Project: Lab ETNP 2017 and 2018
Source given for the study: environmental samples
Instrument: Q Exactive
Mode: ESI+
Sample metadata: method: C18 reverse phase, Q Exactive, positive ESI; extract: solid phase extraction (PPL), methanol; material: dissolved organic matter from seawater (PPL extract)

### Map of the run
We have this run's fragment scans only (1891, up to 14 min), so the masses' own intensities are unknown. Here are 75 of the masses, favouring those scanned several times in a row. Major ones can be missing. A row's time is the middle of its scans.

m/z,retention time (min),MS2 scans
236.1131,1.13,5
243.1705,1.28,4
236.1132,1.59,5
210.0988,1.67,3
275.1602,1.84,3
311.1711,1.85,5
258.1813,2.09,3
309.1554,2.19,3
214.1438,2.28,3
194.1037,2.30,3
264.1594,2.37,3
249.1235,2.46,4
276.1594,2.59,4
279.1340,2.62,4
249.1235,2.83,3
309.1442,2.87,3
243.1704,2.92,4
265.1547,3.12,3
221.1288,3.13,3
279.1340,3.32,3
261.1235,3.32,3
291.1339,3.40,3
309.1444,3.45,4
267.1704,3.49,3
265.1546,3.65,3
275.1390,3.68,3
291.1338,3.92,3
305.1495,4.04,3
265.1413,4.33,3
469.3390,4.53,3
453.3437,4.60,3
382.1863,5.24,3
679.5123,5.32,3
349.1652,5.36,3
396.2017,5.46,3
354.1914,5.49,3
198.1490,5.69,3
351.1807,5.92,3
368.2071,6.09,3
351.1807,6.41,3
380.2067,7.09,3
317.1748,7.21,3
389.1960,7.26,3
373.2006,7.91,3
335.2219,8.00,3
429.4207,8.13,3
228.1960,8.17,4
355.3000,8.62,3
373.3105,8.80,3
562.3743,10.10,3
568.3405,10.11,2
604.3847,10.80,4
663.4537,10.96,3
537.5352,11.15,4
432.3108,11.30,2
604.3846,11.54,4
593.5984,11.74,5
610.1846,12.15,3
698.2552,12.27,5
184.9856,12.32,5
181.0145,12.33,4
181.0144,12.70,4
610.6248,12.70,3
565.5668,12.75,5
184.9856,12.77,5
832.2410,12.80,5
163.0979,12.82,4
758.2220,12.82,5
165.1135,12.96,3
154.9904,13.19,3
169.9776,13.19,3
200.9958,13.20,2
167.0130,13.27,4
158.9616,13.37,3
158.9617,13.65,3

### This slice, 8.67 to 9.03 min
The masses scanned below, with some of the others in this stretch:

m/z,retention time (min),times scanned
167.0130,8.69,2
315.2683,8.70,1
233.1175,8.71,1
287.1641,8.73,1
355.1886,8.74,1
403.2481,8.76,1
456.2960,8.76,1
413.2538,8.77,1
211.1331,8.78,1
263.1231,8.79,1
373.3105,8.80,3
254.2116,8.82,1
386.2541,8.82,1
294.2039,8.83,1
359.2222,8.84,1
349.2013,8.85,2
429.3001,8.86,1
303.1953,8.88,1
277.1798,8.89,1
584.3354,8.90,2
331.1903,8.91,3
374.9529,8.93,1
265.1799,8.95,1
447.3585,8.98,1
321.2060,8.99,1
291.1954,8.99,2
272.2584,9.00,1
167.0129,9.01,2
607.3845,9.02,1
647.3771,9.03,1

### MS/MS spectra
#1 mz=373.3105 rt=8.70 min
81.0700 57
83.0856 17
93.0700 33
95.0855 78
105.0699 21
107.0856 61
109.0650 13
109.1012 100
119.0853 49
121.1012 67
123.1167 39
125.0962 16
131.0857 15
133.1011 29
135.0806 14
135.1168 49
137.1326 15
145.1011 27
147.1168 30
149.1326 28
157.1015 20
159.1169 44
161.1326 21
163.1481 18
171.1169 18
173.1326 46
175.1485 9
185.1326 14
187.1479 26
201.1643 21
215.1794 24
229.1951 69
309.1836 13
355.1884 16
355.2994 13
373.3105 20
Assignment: Composition C25H41O2+; not identified further.
Assigned peaks: 81.0700: C6H9+ | 83.0856: C6H11+ | 93.0700: C7H9+ | 95.0855: C7H11+ | 105.0699: C8H9+ | 107.0856: C8H11+ | 109.0650: C7H9O+ | 109.1012: C8H13+ | 119.0853: C9H11+ | 123.1167: C9H15+ | 125.0962: C8H13O+ | 131.0857: C10H11+ | 135.0806: C9H11O+ | 135.1168: C10H15+ | 137.1326: C10H17+ | 145.1011: C11H13+ | 147.1168: C11H15+ | 149.1326: C11H17+ | 157.1015: C12H13+ | 159.1169: C12H15+ | 161.1326: C12H17+ | 163.1481: C12H19+ | 171.1169: C13H15+ | 173.1326: C13H17+ | 175.1485: C13H19+ | 185.1326: C14H17+ | 187.1479: C14H19+ | 201.1643: C15H21+ | 215.1794: C16H23+ | 229.1951: C17H25+ | 355.2994: C25H39O+ | 373.3105: C25H41O2+ (precursor)

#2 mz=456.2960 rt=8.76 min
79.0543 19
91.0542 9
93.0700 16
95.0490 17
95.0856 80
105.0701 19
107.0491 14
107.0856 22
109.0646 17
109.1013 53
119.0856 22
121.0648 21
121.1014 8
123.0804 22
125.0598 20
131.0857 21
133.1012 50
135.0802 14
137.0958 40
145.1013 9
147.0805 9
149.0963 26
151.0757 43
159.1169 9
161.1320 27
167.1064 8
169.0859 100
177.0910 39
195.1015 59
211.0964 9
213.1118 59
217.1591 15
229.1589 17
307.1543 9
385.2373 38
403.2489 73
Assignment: Likely formula C24H38O7 ([M+NH4]+, ion C24H42NO7+).
Assigned peaks: 79.0543: C6H7+ | 91.0542: C7H7+ | 93.0700: C7H9+ | 95.0490: C6H7O+ | 95.0856: C7H11+ | 105.0701: C8H9+ | 107.0491: C7H7O+ | 107.0856: C8H11+ | 109.0646: C7H9O+ | 109.1013: C8H13+ | 119.0856: C9H11+ | 121.0648: C8H9O+ | 123.0804: C8H11O+ | 125.0598: C7H9O2+ | 131.0857: C10H11+ | 135.0802: C9H11O+ | 137.0958: C9H13O+ | 145.1013: C11H13+ | 147.0805: C10H11O+ | 149.0963: C10H13O+ | 151.0757: C9H11O2+ | 159.1169: C12H15+ | 161.1320: C12H17+ | 167.1064: C10H15O2+ | 169.0859: C9H13O3+ | 177.0910: C11H13O2+ | 195.1015: C11H15O3+ | 211.0964: C11H15O4+ | 213.1118: C11H17O4+ | 217.1591: C15H21O+ | 229.1589: C16H21O+ | 385.2373: C24H33O4+ | 403.2489: C24H35O5+

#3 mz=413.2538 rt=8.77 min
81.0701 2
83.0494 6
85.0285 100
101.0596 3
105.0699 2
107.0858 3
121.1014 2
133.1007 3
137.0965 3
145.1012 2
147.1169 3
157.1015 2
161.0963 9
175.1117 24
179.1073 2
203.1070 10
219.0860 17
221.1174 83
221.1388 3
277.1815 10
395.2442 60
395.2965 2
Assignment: Tentative composition C22H37O7+.
Assigned peaks: 83.0494: C5H7O+ | 85.0285: C4H5O2+ | 161.0963: C11H13O+ | 175.1117: C12H15O+ | 203.1070: C13H15O2+ | 219.0860: C9H15O6+ | 221.1174: C13H17O3+ | 395.2442: C22H35O6+

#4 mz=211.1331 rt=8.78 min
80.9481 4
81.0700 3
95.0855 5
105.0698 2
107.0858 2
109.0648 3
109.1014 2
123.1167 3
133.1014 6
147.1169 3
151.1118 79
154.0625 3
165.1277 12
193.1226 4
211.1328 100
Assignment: Composition C12H19O3+; not identified further.
Assigned peaks: 95.0855: C7H11+ | 109.0648: C7H9O+ | 151.1118: C10H15O+ | 165.1277: C11H17O+ | 193.1226: C12H17O2+ | 211.1328: C12H19O3+ (precursor)

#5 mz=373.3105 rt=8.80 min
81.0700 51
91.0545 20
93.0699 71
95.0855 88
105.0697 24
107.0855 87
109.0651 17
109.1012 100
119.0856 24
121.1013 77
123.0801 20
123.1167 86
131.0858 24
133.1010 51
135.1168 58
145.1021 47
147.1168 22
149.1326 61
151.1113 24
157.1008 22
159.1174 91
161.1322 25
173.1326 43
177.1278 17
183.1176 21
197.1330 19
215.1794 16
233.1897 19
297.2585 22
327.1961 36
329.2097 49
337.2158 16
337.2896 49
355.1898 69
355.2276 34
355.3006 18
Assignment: Composition C25H41O2+; not identified further.
Assigned peaks: 81.0700: C6H9+ | 91.0545: C7H7+ | 93.0699: C7H9+ | 95.0855: C7H11+ | 105.0697: C8H9+ | 107.0855: C8H11+ | 109.0651: C7H9O+ | 109.1012: C8H13+ | 119.0856: C9H11+ | 123.0801: C8H11O+ | 123.1167: C9H15+ | 131.0858: C10H11+ | 135.1168: C10H15+ | 145.1021: C11H13+ | 147.1168: C11H15+ | 149.1326: C11H17+ | 151.1113: C10H15O+ | 157.1008: C12H13+ | 159.1174: C12H15+ | 161.1322: C12H17+ | 173.1326: C13H17+ | 177.1278: C12H17O+ | 183.1176: C14H15+ | 197.1330: C15H17+ | 215.1794: C16H23+ | 233.1897: C16H25O+ | 297.2585: C22H33+ | 337.2896: C25H37+ | 355.3006: C25H39O+

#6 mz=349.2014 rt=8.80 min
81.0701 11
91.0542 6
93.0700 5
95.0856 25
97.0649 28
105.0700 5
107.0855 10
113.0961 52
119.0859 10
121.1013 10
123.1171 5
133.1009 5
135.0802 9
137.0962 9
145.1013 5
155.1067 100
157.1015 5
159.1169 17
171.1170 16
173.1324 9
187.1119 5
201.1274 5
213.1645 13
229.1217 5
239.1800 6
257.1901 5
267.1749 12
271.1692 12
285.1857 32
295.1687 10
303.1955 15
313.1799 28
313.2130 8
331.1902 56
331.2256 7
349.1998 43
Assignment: Composition C20H29O5+; not identified further.
Assigned peaks: 81.0701: C6H9+ | 91.0542: C7H7+ | 93.0700: C7H9+ | 95.0856: C7H11+ | 97.0649: C6H9O+ | 105.0700: C8H9+ | 107.0855: C8H11+ | 113.0961: C7H13O+ | 119.0859: C9H11+ | 123.1171: C9H15+ | 135.0802: C9H11O+ | 137.0962: C9H13O+ | 145.1013: C11H13+ | 155.1067: C9H15O2+ | 157.1015: C12H13+ | 159.1169: C12H15+ | 171.1170: C13H15+ | 173.1324: C13H17+ | 187.1119: C13H15O+ | 201.1274: C14H17O+ | 213.1645: C16H21+ | 229.1217: C15H17O2+ | 239.1800: C18H23+ | 257.1901: C18H25O+ | 267.1749: C19H23O+ | 271.1692: C18H23O2+ | 285.1857: C19H25O2+ | 295.1687: C20H23O2+ | 303.1955: C19H27O3+ | 313.1799: C20H25O3+ | 331.1902: C20H27O4+ | 349.1998: C20H29O5+ (precursor)

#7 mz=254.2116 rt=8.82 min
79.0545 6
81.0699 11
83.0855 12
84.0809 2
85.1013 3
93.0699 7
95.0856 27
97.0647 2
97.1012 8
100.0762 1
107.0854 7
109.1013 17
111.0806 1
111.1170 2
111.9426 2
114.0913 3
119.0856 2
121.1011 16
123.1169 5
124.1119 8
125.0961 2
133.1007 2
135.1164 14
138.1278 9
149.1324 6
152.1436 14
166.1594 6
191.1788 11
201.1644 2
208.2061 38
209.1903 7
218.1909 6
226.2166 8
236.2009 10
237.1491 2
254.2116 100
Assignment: Composition C15H28NO2+; not identified further.
Assigned peaks: 79.0545: C6H7+ | 81.0699: C6H9+ | 83.0855: C6H11+ | 84.0809: C5H10N+ | 85.1013: C6H13+ | 93.0699: C7H9+ | 95.0856: C7H11+ | 97.0647: C6H9O+ | 97.1012: C7H13+ | 107.0854: C8H11+ | 109.1013: C8H13+ | 111.1170: C8H15+ | 114.0913: C6H12NO+ | 119.0856: C9H11+ | 123.1169: C9H15+ | 124.1119: C8H14N+ | 125.0961: C8H13O+ | 135.1164: C10H15+ | 138.1278: C9H16N+ | 149.1324: C11H17+ | 152.1436: C10H18N+ | 166.1594: C11H20N+ | 191.1788: C14H23+ | 201.1644: C15H21+ | 208.2061: C14H26N+ | 209.1903: C14H25O+ | 218.1909: C15H24N+ | 226.2166: C14H28NO+ | 236.2009: C15H26NO+ | 254.2116: C15H28NO2+ (precursor)

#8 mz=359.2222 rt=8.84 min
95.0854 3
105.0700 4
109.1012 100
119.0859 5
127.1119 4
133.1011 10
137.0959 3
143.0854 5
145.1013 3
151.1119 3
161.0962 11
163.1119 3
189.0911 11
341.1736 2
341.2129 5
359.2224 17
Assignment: Composition C22H31O4+; not identified further.
Assigned peaks: 105.0700: C8H9+ | 109.1012: C8H13+ | 119.0859: C9H11+ | 127.1119: C8H15O+ | 143.0854: C11H11+ | 161.0962: C11H13O+ | 189.0911: C12H13O2+ | 359.2224: C22H31O4+ (precursor)

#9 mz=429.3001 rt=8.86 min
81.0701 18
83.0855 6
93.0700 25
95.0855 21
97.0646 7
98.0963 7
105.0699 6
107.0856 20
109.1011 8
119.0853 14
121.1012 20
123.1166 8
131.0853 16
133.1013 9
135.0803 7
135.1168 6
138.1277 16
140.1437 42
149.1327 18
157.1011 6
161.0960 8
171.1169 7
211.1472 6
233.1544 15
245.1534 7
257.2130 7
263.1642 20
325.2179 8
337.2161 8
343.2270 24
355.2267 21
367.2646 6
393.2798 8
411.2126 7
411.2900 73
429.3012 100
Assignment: Composition C27H41O4+; not identified further.
Assigned peaks: 81.0701: C6H9+ | 83.0855: C6H11+ | 93.0700: C7H9+ | 95.0855: C7H11+ | 97.0646: C6H9O+ | 105.0699: C8H9+ | 107.0856: C8H11+ | 109.1011: C8H13+ | 119.0853: C9H11+ | 123.1166: C9H15+ | 131.0853: C10H11+ | 135.0803: C9H11O+ | 135.1168: C10H15+ | 149.1327: C11H17+ | 157.1011: C12H13+ | 161.0960: C11H13O+ | 171.1169: C13H15+ | 211.1472: C16H19+ | 233.1544: C15H21O2+ | 245.1534: C16H21O2+ | 263.1642: C16H23O3+ | 343.2270: C22H31O3+ | 355.2267: C23H31O3+ | 393.2798: C27H37O2+ | 411.2900: C27H39O3+ | 429.3012: C27H41O4+ (precursor)

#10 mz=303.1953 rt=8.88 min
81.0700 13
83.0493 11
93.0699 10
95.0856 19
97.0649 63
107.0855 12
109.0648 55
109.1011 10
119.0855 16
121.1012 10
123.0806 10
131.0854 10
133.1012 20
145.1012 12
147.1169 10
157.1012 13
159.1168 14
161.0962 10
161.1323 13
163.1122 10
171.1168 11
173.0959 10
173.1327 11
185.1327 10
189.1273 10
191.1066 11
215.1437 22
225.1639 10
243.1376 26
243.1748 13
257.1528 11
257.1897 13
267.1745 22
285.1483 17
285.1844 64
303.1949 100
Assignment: Composition C19H27O3+; not identified further.
Assigned peaks: 81.0700: C6H9+ | 83.0493: C5H7O+ | 93.0699: C7H9+ | 95.0856: C7H11+ | 97.0649: C6H9O+ | 107.0855: C8H11+ | 109.0648: C7H9O+ | 109.1011: C8H13+ | 119.0855: C9H11+ | 123.0806: C8H11O+ | 131.0854: C10H11+ | 145.1012: C11H13+ | 147.1169: C11H15+ | 157.1012: C12H13+ | 159.1168: C12H15+ | 161.0962: C11H13O+ | 161.1323: C12H17+ | 163.1122: C11H15O+ | 171.1168: C13H15+ | 173.0959: C12H13O+ | 173.1327: C13H17+ | 185.1327: C14H17+ | 189.1273: C13H17O+ | 191.1066: C12H15O2+ | 215.1437: C15H19O+ | 225.1639: C17H21+ | 243.1376: C16H19O2+ | 243.1748: C17H23O+ | 257.1528: C17H21O2+ | 257.1897: C18H25O+ | 267.1745: C19H23O+ | 285.1844: C19H25O2+ | 303.1949: C19H27O3+ (precursor)

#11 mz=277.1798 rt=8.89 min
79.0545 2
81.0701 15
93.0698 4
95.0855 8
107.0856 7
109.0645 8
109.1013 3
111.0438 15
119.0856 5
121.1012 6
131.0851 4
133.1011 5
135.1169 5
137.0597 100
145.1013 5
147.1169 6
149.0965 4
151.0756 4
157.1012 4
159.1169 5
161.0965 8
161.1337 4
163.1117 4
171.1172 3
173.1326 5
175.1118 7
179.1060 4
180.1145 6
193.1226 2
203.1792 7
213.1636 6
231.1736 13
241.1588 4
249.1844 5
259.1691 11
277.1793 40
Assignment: Composition C17H25O3+; not identified further.
Assigned peaks: 81.0701: C6H9+ | 95.0855: C7H11+ | 107.0856: C8H11+ | 109.0645: C7H9O+ | 111.0438: C6H7O2+ | 119.0856: C9H11+ | 135.1169: C10H15+ | 137.0597: C8H9O2+ | 145.1013: C11H13+ | 147.1169: C11H15+ | 149.0965: C10H13O+ | 151.0756: C9H11O2+ | 159.1169: C12H15+ | 161.0965: C11H13O+ | 163.1117: C11H15O+ | 173.1326: C13H17+ | 175.1118: C12H15O+ | 203.1792: C15H23+ | 213.1636: C16H21+ | 231.1736: C16H23O+ | 249.1844: C16H25O2+ | 259.1691: C17H23O2+ | 277.1793: C17H25O3+ (precursor)

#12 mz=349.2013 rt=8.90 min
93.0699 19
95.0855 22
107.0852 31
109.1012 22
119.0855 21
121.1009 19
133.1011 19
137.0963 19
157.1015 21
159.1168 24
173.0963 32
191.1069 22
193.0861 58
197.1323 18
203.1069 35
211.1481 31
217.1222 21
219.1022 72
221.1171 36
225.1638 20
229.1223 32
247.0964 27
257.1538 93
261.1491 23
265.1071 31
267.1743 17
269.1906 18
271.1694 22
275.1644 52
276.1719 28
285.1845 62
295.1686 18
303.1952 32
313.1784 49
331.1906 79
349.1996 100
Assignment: Composition C20H29O5+; not identified further.
Assigned peaks: 93.0699: C7H9+ | 95.0855: C7H11+ | 107.0852: C8H11+ | 109.1012: C8H13+ | 119.0855: C9H11+ | 137.0963: C9H13O+ | 157.1015: C12H13+ | 159.1168: C12H15+ | 173.0963: C12H13O+ | 191.1069: C12H15O2+ | 193.0861: C11H13O3+ | 197.1323: C15H17+ | 203.1069: C13H15O2+ | 211.1481: C16H19+ | 217.1222: C14H17O2+ | 219.1022: C13H15O3+ | 221.1171: C13H17O3+ | 225.1638: C17H21+ | 229.1223: C15H17O2+ | 247.0964: C14H15O4+ | 257.1538: C17H21O2+ | 261.1491: C16H21O3+ | 265.1071: C14H17O5+ | 267.1743: C19H23O+ | 269.1906: C19H25O+ | 271.1694: C18H23O2+ | 275.1644: C17H23O3+ | 276.1719: C17H24O3+• | 285.1845: C19H25O2+ | 295.1686: C20H23O2+ | 303.1952: C19H27O3+ | 331.1906: C20H27O4+ | 349.1996: C20H29O5+ (precursor)

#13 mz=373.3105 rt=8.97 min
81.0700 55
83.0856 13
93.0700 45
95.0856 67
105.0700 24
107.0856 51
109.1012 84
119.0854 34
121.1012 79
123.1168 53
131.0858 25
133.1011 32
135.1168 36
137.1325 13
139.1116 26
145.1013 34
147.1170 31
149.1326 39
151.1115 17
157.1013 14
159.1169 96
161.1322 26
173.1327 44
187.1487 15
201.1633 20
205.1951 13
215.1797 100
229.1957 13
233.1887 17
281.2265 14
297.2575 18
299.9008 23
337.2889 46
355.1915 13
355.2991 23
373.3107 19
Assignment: Composition C25H41O2+; not identified further.
Assigned peaks: 81.0700: C6H9+ | 83.0856: C6H11+ | 93.0700: C7H9+ | 95.0856: C7H11+ | 105.0700: C8H9+ | 107.0856: C8H11+ | 109.1012: C8H13+ | 119.0854: C9H11+ | 123.1168: C9H15+ | 131.0858: C10H11+ | 135.1168: C10H15+ | 137.1325: C10H17+ | 139.1116: C9H15O+ | 145.1013: C11H13+ | 147.1170: C11H15+ | 149.1326: C11H17+ | 151.1115: C10H15O+ | 157.1013: C12H13+ | 159.1169: C12H15+ | 161.1322: C12H17+ | 173.1327: C13H17+ | 187.1487: C14H19+ | 201.1633: C15H21+ | 205.1951: C15H25+ | 215.1797: C16H23+ | 229.1957: C17H25+ | 297.2575: C22H33+ | 337.2889: C25H37+ | 355.2991: C25H39O+ | 373.3107: C25H41O2+ (precursor)

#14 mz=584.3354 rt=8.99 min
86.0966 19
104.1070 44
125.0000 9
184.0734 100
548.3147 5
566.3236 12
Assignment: Tentatively the lipid LPC 22:6;O (C30H50NO8P, [M+H]+).
Assigned peaks: 86.0966: C5H12N+ | 104.1070: C5H14NO+ | 125.0000: C2H6O4P+ | 184.0734: C5H15NO4P+ | 548.3147: C30H47NO6P+ | 566.3236: C30H49NO7P+

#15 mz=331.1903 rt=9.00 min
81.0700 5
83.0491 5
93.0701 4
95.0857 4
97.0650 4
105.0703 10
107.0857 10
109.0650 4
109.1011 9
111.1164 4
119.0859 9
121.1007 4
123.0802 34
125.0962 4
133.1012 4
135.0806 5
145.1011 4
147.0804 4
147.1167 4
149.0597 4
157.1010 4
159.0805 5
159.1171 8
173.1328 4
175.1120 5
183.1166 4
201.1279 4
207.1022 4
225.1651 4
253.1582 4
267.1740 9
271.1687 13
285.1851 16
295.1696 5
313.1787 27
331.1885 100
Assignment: Composition C20H27O4+; not identified further.
Assigned peaks: 81.0700: C6H9+ | 83.0491: C5H7O+ | 93.0701: C7H9+ | 95.0857: C7H11+ | 97.0650: C6H9O+ | 105.0703: C8H9+ | 107.0857: C8H11+ | 109.0650: C7H9O+ | 109.1011: C8H13+ | 111.1164: C8H15+ | 119.0859: C9H11+ | 123.0802: C8H11O+ | 125.0962: C8H13O+ | 135.0806: C9H11O+ | 145.1011: C11H13+ | 147.0804: C10H11O+ | 147.1167: C11H15+ | 149.0597: C9H9O2+ | 157.1010: C12H13+ | 159.0805: C11H11O+ | 159.1171: C12H15+ | 173.1328: C13H17+ | 175.1120: C12H15O+ | 183.1166: C14H15+ | 201.1279: C14H17O+ | 207.1022: C12H15O3+ | 253.1582: C18H21O+ | 267.1740: C19H23O+ | 271.1687: C18H23O2+ | 285.1851: C19H25O2+ | 295.1696: C20H23O2+ | 331.1885: C20H27O4+ (precursor)

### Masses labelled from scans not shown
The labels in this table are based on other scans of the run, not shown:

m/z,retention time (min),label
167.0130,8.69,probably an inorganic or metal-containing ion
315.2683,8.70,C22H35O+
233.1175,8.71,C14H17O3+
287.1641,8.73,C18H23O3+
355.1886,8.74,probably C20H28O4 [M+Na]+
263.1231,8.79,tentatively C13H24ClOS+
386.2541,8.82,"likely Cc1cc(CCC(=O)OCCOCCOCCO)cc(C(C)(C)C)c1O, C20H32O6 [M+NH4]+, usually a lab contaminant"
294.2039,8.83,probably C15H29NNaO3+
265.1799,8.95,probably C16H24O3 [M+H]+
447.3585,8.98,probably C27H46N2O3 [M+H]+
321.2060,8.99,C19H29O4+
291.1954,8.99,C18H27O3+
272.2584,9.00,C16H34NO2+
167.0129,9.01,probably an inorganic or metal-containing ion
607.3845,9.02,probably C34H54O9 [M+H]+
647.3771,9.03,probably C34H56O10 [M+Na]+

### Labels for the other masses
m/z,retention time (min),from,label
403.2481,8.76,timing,probably [M+H-2H2O]+ of the molecule that gives 456.2960 (C24H38O7)
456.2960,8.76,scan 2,probably C24H38O7 [M+NH4]+
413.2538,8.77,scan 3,tentatively C22H37O7+
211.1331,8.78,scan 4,C12H19O3+
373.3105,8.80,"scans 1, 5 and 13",C25H41O2+
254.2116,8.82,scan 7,C15H28NO2+
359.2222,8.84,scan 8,C22H31O4+
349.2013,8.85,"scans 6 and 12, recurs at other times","C20H29O5+ (perhaps background, or a peak's tail)"
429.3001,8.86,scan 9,C27H41O4+
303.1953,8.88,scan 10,C19H27O3+
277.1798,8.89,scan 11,C17H25O3+
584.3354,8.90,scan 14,"tentatively LPC 22:6;O, C30H50NO8P [M+H]+"
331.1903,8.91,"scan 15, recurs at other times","C20H27O4+ (perhaps background, or a peak's tail)"
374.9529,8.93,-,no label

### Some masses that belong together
- At 8.76 min, 2 masses probably come from one molecule, C24H38O7: 456.2960 [M+NH4]+ and 403.2481 [M+H-2H2O]+.